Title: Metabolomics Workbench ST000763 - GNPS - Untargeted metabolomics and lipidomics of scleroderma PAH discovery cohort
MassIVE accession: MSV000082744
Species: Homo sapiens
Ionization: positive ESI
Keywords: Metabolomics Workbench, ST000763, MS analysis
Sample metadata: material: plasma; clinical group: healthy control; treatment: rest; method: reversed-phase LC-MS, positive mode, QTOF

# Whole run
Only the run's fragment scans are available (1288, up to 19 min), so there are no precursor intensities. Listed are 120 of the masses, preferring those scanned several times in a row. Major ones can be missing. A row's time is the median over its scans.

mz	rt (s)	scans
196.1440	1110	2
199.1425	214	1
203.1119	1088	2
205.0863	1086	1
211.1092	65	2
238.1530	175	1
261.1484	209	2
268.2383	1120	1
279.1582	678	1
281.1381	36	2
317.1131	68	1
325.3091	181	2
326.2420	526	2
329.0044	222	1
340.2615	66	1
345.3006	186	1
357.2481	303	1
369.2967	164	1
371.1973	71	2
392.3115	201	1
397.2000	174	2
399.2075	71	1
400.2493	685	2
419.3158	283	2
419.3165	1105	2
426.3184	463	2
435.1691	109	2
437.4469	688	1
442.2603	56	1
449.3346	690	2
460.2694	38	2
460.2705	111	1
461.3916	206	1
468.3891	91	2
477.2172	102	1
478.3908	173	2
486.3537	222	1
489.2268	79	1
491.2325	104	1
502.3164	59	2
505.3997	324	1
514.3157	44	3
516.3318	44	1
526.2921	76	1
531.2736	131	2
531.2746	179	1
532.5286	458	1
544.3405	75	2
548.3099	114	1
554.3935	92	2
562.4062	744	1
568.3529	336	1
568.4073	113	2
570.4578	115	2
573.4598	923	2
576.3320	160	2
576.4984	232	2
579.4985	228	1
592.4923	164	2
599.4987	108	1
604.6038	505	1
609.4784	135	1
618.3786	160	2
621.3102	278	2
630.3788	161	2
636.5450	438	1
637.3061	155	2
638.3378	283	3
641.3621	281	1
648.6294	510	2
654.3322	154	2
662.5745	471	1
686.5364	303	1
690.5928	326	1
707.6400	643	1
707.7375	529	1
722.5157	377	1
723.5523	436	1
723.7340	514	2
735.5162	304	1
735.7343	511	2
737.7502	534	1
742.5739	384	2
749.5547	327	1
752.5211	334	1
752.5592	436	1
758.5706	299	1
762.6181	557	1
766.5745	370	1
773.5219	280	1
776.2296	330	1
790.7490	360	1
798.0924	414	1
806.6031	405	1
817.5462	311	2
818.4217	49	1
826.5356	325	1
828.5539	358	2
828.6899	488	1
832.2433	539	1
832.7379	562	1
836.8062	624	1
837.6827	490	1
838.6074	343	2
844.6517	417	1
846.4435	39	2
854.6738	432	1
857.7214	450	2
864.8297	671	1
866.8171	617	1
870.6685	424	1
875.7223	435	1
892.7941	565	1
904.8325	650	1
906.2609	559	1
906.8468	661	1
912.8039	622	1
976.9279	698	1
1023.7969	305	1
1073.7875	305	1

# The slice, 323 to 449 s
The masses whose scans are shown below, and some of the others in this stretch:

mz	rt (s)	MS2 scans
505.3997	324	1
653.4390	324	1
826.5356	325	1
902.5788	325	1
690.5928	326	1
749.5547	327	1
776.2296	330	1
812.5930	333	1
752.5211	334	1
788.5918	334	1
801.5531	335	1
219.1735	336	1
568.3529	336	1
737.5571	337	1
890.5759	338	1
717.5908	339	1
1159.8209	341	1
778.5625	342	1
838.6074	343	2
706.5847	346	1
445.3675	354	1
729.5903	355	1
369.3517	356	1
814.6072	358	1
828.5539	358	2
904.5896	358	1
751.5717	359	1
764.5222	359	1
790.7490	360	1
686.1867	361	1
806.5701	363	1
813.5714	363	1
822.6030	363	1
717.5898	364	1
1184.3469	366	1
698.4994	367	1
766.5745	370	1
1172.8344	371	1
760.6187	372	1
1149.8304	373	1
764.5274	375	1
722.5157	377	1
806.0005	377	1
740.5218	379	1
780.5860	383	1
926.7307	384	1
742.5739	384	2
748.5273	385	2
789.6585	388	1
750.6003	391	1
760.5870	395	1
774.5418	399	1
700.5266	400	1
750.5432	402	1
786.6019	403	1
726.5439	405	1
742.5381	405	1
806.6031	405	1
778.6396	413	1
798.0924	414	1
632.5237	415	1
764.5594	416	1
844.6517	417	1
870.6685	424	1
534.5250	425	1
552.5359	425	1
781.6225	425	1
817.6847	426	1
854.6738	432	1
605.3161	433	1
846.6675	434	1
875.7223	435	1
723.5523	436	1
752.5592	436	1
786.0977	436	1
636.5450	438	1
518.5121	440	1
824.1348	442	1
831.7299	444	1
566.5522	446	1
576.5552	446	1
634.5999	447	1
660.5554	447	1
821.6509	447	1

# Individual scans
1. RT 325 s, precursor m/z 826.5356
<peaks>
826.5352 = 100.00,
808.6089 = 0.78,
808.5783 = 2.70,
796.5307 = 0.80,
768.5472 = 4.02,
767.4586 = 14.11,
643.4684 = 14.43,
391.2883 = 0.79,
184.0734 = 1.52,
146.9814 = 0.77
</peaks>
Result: Ion C46H78NNaO8P+, likely [M+Na]+ of C46H78NO8P; structure open. Class: Glycerophospholipids.
Fragment ions:
  m/z 146.9814 C2H5NaO4P+
  m/z 768.5472 C45H78NaO6P+•
  m/z 796.5307 C45H76NNaO7P+ (loss of CH2O)
  m/z 826.5352 C46H78NNaO8P+ (precursor)

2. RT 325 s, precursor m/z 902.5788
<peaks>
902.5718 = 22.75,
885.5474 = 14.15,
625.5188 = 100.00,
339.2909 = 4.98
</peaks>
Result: Ion C47H85NO13P+, likely [M+NH4]+ of C47H81O13P; structure open. Class: Glycerophospholipids.
Fragment ions:
  m/z 339.2909 C21H39O3+
  m/z 885.5474 C47H82O13P+ (loss of NH3)
  m/z 902.5718 C47H85NO13P+ (precursor)

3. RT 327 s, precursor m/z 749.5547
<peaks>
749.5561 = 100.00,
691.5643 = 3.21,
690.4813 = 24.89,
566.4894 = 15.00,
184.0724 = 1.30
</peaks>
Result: Ion C41H79N2NaO6P+, likely [M+Na]+ of C41H79N2O6P; structure open. Class: Sphingolipids.
Fragment ions:
  m/z 690.4813 C38H70NNaO6P+ (loss of C3H9N)
  m/z 749.5561 C41H79N2NaO6P+ (precursor)

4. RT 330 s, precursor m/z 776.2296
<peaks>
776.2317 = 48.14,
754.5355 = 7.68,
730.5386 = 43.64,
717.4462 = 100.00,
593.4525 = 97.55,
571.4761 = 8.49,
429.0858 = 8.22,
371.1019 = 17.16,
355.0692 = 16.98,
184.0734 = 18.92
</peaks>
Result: Likely siloxane background ion. A better scan would help confirm this.

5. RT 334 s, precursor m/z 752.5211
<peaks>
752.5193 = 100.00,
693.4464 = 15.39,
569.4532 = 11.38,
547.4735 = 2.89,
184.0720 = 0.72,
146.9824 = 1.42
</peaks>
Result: Ion C40H76NNaO8P+, likely [M+Na]+ of C40H76NO8P; structure open. Class: Glycerophospholipids.
Fragment ions:
  m/z 146.9824 C2H5NaO4P+
  m/z 693.4464 C37H67NaO8P+ (loss of C3H9N)
  m/z 752.5193 C40H76NNaO8P+ (precursor)

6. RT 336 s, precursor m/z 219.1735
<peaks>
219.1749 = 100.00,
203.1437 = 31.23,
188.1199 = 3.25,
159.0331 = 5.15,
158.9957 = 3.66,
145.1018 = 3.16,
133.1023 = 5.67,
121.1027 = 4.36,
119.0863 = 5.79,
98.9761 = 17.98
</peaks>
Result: Ion formula C15H23O+; adduct and structure open.
Fragment ions:
  m/z 119.0863 C9H11+
  m/z 133.1023 C10H13+ (loss of C5H10O)
  m/z 145.1018 C11H13+ (loss of C4H10O)
  m/z 203.1437 C14H19O+ (loss of CH4)
  m/z 219.1749 C15H23O+ (precursor)

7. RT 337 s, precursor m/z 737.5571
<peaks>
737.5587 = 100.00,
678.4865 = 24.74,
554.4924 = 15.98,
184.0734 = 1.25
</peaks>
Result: Ion C40H79N2NaO6P+, likely [M+Na]+ of C40H79N2O6P; structure open.
Fragment ions:
  m/z 678.4865 C37H70NNaO6P+ (loss of C3H9N)
  m/z 737.5587 C40H79N2NaO6P+ (precursor)

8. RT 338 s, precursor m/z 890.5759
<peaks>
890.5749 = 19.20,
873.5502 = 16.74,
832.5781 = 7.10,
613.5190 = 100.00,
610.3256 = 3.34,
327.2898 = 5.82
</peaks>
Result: PI 37:4, C46H81O13P, [M+NH4]+; phosphatidylinositol by its class-specific fragments. Only the total of carbons and double bonds is known.
Fragment ions:
  m/z 327.2898 C20H39O3+
  m/z 613.5190 C40H69O4+
  m/z 873.5502 C46H82O13P+ (loss of NH3)
  m/z 890.5749 C46H85NO13P+ (precursor)

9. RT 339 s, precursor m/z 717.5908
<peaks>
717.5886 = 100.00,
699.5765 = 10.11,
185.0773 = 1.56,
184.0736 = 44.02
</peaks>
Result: SM 35:1;O2, C40H81N2O6P, [M+H]+; sphingomyelin by its class-specific fragments. Sum composition; the individual chains are not resolved.
Fragment ions:
  m/z 184.0736 C5H15NO4P+
  m/z 717.5886 C40H82N2O6P+ (precursor)

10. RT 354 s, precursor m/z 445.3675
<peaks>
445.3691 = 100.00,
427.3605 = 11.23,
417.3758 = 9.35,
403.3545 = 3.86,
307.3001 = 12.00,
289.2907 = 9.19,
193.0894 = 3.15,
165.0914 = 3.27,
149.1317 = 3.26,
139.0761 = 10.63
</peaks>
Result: Ion formula C29H49O3+; adduct and structure open.
Fragment ions:
  m/z 139.0761 C8H11O2+
  m/z 165.0914 C10H13O2+
  m/z 289.2907 C21H37+
  m/z 307.3001 C21H39O+
  m/z 417.3758 C28H49O2+ (loss of CO)
  m/z 445.3691 C29H49O3+ (precursor)

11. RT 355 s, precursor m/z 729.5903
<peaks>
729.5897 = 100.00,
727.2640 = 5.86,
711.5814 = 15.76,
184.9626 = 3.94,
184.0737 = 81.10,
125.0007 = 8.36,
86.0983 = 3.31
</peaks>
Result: [M+H]+ of SM 36:2;O2, C41H81N2O6P (rule-based lipid annotation). Sum composition; the individual chains are not resolved.
Fragment ions:
  m/z 125.0007 C2H6O4P+
  m/z 184.0737 C5H15NO4P+
  m/z 711.5814 C41H80N2O5P+ (loss of H2O)
  m/z 729.5897 C41H82N2O6P+ (precursor)

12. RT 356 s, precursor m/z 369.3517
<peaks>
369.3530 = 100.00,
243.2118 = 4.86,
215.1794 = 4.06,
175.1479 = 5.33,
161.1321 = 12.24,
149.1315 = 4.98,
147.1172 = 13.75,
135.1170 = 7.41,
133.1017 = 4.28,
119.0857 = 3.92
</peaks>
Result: Ion formula C27H45+; adduct and structure open. Class: Steroids and steroid derivatives.
Fragment ions:
  m/z 119.0857 C9H11+
  m/z 133.1017 C10H13+
  m/z 135.1170 C10H15+
  m/z 147.1172 C11H15+
  m/z 161.1321 C12H17+
  m/z 175.1479 C13H19+
  m/z 215.1794 C16H23+
  m/z 243.2118 C18H27+
  m/z 369.3530 C27H45+ (precursor)

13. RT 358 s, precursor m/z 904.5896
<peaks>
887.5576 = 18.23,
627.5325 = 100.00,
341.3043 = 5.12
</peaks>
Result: Ion C47H87NO13P+, likely [M+NH4]+ of C47H83O13P; structure open. Class: Glycerophospholipids.
Fragment ions:
  m/z 341.3043 C21H41O3+
  m/z 627.5325 C41H71O4+

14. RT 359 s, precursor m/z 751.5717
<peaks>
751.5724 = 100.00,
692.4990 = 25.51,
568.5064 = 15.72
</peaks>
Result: Elutes with scan 11, and together they fit one molecule, C41H81N2O6P, as [M+H]+ there and [M+Na]+ here. [M+Na]+ of SM 36:2;O2, C41H81N2O6P.
Fragment ions:
  m/z 692.4990 C38H72NNaO6P+ (loss of C3H9N)
  m/z 751.5724 C41H81N2NaO6P+ (precursor)

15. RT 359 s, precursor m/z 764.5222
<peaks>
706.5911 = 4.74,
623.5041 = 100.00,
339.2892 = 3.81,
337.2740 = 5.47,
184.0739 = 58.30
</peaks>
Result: Ion formula C43H75NO8P+; adduct and structure open. Class: Glycerophospholipids.
Fragment ions:
  m/z 184.0739 C5H15NO4P+
  m/z 337.2740 C21H37O3+
  m/z 623.5041 C41H67O4+

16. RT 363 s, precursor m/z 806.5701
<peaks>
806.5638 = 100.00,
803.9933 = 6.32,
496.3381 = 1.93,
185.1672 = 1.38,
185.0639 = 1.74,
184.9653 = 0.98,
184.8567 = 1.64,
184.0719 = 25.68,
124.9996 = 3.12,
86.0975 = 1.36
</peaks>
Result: Level 3: PC 38:6 | C46H80NO8P | [M+H]+.
Fragment ions:
  m/z 86.0975 C5H12N+
  m/z 124.9996 C2H6O4P+
  m/z 496.3381 C24H51NO7P+
  m/z 806.5638 C46H81NO8P+ (precursor)

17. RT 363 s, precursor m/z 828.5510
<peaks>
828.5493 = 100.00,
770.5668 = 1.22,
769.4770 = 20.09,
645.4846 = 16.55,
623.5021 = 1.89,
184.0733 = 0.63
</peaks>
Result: Elutes with scan 16, and together they fit one molecule, C46H80NO8P, as [M+H]+ there and [M+Na]+ here. So this ion is probably C46H80NNaO8P+.
Fragment ions:
  m/z 769.4770 C43H71NaO8P+ (loss of C3H9N)
  m/z 828.5493 C46H80NNaO8P+ (precursor)

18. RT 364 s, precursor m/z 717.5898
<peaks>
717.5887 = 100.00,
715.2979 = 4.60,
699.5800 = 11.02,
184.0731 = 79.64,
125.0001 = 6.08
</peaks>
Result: Fragments are those of a sphingomyelin. Mass fits SM 35:1;O2, C40H81N2O6P, as [M+H]+.
Fragment ions:
  m/z 125.0001 C2H6O4P+
  m/z 184.0731 C5H15NO4P+
  m/z 699.5800 C40H80N2O5P+ (loss of H2O)
  m/z 717.5887 C40H82N2O6P+ (precursor)

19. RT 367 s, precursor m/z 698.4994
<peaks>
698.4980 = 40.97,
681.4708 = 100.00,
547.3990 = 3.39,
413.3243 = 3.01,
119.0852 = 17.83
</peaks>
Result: Tentative composition C42H68NO7+.
Fragment ions:
  m/z 119.0852 C9H11+
  m/z 681.4708 C42H65O7+ (loss of NH3)
  m/z 698.4980 C42H68NO7+ (precursor)

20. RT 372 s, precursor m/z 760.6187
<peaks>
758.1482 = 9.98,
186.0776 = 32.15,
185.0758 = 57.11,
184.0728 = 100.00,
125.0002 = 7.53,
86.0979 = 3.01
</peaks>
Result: Lipid: PC O-35:1 (C43H86NO7P, [M+H]+).
Fragment ions:
  m/z 125.0002 C2H6O4P+
  m/z 184.0728 C5H15NO4P+

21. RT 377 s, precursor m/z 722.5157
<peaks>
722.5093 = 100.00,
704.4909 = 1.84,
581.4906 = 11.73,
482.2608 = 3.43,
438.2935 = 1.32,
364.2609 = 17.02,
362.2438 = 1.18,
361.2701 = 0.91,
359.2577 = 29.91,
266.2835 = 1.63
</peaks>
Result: Ion C41H73NO7P+, likely [M+H]+ of C41H72NO7P; structure open. Class: Glycerophospholipids.
Fragment ions:
  m/z 266.2835 C18H36N+
  m/z 359.2577 C23H35O3+
  m/z 364.2609 C18H39NO4P+
  m/z 722.5093 C41H73NO7P+ (precursor)

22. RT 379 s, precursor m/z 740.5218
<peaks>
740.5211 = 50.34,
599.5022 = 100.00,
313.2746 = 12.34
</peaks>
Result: Ion formula C41H75NO8P+; adduct and structure open. Class: Glycerophospholipids.
Fragment ions:
  m/z 313.2746 C19H37O3+
  m/z 599.5022 C39H67O4+
  m/z 740.5211 C41H75NO8P+ (precursor)

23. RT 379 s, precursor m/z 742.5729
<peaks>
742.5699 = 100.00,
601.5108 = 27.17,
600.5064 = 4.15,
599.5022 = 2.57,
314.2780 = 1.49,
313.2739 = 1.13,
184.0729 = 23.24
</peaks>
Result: ether phosphatidylcholine; PC O-34:3; C42H80NO7P; [M+H]+.
Fragment ions:
  m/z 184.0729 C5H15NO4P+
  m/z 313.2739 C19H37O3+
  m/z 599.5022 C39H67O4+
  m/z 742.5699 C42H81NO7P+ (precursor)

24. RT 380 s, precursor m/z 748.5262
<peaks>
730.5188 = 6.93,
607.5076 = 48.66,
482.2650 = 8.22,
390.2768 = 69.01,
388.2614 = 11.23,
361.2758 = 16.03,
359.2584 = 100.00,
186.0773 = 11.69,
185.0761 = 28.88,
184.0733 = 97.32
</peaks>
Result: Ion formula C43H75NO7P+; adduct and structure open. Class: Glycerophospholipids.
Fragment ions:
  m/z 184.0733 C5H15NO4P+
  m/z 359.2584 C23H35O3+
  m/z 361.2758 C23H37O3+
  m/z 388.2614 C20H39NO4P+
  m/z 390.2768 C20H41NO4P+
  m/z 482.2650 C25H41NO6P+
  m/z 730.5188 C43H73NO6P+ (loss of H2O)

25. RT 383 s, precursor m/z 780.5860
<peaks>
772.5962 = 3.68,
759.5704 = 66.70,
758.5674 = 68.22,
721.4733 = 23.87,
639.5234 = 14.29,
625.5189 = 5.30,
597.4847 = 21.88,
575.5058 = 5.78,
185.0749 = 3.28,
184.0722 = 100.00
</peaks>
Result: The ion is best explained as C45H83NO7P+.
Fragment ions:
  m/z 575.5058 C37H67O4+
  m/z 597.4847 C32H70O7P+

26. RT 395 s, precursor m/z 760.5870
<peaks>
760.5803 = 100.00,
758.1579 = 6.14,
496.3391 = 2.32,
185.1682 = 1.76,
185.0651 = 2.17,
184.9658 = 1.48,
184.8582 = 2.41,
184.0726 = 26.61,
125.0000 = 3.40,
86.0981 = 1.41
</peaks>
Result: Level 3: PC 34:1 | C42H82NO8P | [M+H]+. Sum composition; the individual chains are not resolved.
Fragment ions:
  m/z 125.0000 C2H6O4P+
  m/z 184.0726 C5H15NO4P+
  m/z 496.3391 C24H51NO7P+
  m/z 760.5803 C42H83NO8P+ (precursor)

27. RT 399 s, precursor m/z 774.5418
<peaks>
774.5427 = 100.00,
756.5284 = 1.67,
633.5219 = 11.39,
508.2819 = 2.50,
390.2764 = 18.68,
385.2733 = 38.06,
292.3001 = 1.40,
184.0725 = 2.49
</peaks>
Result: Ion formula C45H77NO7P+; adduct and structure open. Class: Glycerophospholipids.
Fragment ions:
  m/z 184.0725 C5H15NO4P+
  m/z 390.2764 C20H41NO4P+
  m/z 508.2819 C27H43NO6P+
  m/z 774.5427 C45H77NO7P+ (precursor)

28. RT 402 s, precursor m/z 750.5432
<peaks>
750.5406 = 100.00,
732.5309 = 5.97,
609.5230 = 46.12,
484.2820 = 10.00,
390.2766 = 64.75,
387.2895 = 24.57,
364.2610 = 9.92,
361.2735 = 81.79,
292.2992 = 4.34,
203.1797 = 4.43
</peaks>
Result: Ion C43H77NO7P+, likely [M+H]+ of C43H76NO7P; structure open. Class: Glycerophospholipids.
Fragment ions:
  m/z 203.1797 C15H23+
  m/z 292.2992 C20H38N+
  m/z 361.2735 C23H37O3+
  m/z 364.2610 C18H39NO4P+
  m/z 387.2895 C25H39O3+
  m/z 390.2766 C20H41NO4P+
  m/z 484.2820 C25H43NO6P+
  m/z 732.5309 C43H75NO6P+ (loss of H2O)
  m/z 750.5406 C43H77NO7P+ (precursor)

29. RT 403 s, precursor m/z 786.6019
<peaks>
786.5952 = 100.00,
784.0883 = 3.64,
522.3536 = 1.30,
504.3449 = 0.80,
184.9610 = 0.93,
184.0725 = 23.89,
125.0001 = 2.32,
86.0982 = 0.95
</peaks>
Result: Level 3: PC 36:2 | C44H84NO8P | [M+H]+.
Fragment ions:
  m/z 125.0001 C2H6O4P+
  m/z 184.0725 C5H15NO4P+
  m/z 522.3536 C26H53NO7P+
  m/z 786.5952 C44H85NO8P+ (precursor)

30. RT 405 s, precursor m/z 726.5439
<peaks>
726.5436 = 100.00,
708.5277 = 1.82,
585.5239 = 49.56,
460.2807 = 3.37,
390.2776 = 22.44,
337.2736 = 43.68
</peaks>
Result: [M+H]+ of PE O-36:4, C41H76NO7P.
Fragment ions:
  m/z 337.2736 C21H37O3+
  m/z 460.2807 C23H43NO6P+
  m/z 585.5239 C39H69O3+
  m/z 726.5436 C41H77NO7P+ (precursor)

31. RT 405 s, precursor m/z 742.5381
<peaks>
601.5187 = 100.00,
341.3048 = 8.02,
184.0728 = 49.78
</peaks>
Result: Ion formula C41H77NO8P+; adduct and structure open. Class: Glycerophospholipids.
Fragment ions:
  m/z 184.0728 C5H15NO4P+
  m/z 341.3048 C21H41O3+
  m/z 601.5187 C39H69O4+

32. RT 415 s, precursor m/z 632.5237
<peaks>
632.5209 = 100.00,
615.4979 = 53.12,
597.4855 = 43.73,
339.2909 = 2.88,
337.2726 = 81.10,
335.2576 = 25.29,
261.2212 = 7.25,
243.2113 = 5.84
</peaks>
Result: Best formula C37H71NO5 as [M+Na]+; not identified further.
Fragment ions:
  m/z 243.2113 C18H27+
  m/z 261.2212 C18H29O+
  m/z 615.4979 C37H68NaO5+ (loss of NH3)

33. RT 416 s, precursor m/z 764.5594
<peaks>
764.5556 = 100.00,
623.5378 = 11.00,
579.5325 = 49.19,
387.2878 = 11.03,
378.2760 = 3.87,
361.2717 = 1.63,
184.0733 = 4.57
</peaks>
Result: Ion formula C44H79NO7P+; adduct and structure open. Class: Glycerophospholipids.
Fragment ions:
  m/z 184.0733 C5H15NO4P+
  m/z 378.2760 C19H41NO4P+
  m/z 387.2878 C25H39O3+
  m/z 579.5325 C37H71O4+
  m/z 764.5556 C44H79NO7P+ (precursor)

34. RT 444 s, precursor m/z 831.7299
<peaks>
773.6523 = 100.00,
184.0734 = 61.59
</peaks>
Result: A weak lead: SM 43:0;O2, C48H99N2O6P, [M+H]+.
Fragment ions:
  m/z 184.0734 C5H15NO4P+
  m/z 773.6523 C44H90N2O6P+ (loss of C4H10)

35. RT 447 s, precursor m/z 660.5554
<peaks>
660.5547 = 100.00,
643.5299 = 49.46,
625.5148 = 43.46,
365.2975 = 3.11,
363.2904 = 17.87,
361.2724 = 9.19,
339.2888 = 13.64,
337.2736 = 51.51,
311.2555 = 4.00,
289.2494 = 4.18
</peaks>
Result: Ion C41H74NO5+, likely [M+NH4]+ of C41H70O5; structure open. Class: Glycerolipids.
Fragment ions:
  m/z 337.2736 C21H37O3+
  m/z 339.2888 C21H39O3+
  m/z 361.2724 C23H37O3+
  m/z 363.2904 C23H39O3+
  m/z 643.5299 C41H71O5+ (loss of NH3)
  m/z 660.5547 C41H74NO5+ (precursor)

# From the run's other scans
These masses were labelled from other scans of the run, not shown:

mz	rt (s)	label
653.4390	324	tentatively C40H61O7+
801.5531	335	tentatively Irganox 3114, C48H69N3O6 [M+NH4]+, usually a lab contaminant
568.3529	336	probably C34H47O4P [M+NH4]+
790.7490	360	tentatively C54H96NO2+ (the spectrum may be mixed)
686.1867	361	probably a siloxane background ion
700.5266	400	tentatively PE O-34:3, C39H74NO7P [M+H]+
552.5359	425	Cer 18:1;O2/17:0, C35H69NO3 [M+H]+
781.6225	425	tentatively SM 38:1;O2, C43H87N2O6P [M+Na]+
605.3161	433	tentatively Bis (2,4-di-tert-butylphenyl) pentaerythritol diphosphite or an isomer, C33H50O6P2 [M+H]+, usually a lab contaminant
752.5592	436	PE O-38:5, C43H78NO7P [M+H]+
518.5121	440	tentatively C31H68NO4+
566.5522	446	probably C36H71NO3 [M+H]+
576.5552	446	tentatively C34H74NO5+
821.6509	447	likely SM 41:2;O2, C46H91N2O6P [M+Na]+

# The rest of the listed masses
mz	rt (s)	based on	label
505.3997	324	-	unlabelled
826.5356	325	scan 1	probably C46H78NO8P [M+Na]+
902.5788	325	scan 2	probably C47H81O13P [M+NH4]+
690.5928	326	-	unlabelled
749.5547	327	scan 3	probably C41H79N2O6P [M+Na]+
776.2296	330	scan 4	probably a siloxane background ion
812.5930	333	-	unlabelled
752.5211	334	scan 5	probably C40H76NO8P [M+Na]+
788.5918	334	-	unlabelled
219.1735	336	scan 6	C15H23O+
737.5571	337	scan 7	probably C40H79N2O6P [M+Na]+
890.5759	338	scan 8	PI 37:4, C46H81O13P [M+NH4]+
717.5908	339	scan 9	SM 35:1;O2, C40H81N2O6P [M+H]+
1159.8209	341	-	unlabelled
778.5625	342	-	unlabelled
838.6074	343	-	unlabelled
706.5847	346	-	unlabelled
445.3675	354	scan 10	C29H49O3+
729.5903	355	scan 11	SM 36:2;O2, C41H81N2O6P [M+H]+
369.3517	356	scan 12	C27H45+
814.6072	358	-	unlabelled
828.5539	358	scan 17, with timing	probably [M+Na]+ of the molecule that gives 806.5701 (PC 38:6)
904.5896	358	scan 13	probably C47H83O13P [M+NH4]+
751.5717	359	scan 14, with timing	probably [M+Na]+ of the molecule that gives 729.5903 (SM 36:2;O2)
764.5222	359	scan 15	C43H75NO8P+
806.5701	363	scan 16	PC 38:6, C46H80NO8P [M+H]+
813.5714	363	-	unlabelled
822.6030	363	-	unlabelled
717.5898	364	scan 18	SM 35:1;O2, C40H81N2O6P [M+H]+
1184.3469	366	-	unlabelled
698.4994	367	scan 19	tentatively C42H68NO7+
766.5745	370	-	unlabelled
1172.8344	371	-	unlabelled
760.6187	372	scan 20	PC O-35:1, C43H86NO7P [M+H]+
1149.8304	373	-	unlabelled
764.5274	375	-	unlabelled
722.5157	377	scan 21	probably C41H72NO7P [M+H]+
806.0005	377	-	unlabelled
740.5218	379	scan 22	C41H75NO8P+
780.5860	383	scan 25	C45H83NO7P+
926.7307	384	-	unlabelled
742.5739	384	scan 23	PC O-34:3, C42H80NO7P [M+H]+
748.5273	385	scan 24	C43H75NO7P+
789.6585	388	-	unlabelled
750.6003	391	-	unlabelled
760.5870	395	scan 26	PC 34:1, C42H82NO8P [M+H]+
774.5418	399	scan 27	C45H77NO7P+
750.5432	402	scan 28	probably C43H76NO7P [M+H]+
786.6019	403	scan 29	PC 36:2, C44H84NO8P [M+H]+
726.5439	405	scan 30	PE O-36:4, C41H76NO7P [M+H]+
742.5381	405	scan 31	C41H77NO8P+
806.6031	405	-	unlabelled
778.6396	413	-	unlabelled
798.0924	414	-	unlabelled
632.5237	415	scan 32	probably C37H71NO5 [M+Na]+
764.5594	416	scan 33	C44H79NO7P+
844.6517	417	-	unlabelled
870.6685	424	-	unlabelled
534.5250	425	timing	probably [M+H-H2O]+ of the molecule that gives 552.5359 (Cer 18:1;O2/17:0)
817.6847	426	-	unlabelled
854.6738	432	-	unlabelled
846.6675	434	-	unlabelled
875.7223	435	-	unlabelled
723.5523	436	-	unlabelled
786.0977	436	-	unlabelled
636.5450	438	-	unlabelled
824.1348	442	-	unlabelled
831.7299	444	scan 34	tentatively SM 43:0;O2, C48H99N2O6P [M+H]+
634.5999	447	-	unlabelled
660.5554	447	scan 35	probably C41H70O5 [M+NH4]+

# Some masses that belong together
- At 355 s, 2 masses probably come from one molecule, SM 36:2;O2 (C41H81N2O6P): 729.5903 [M+H]+ and 751.5717 [M+Na]+.
- At 363 s, 2 masses probably come from one molecule, PC 38:6 (C46H80NO8P): 806.5701 [M+H]+ and 828.5539 [M+Na]+.
- At 425 s, 2 masses probably come from one molecule, Cer 18:1;O2/17:0 (C35H69NO3): 552.5359 [M+H]+ and 534.5250 [M+H-H2O]+.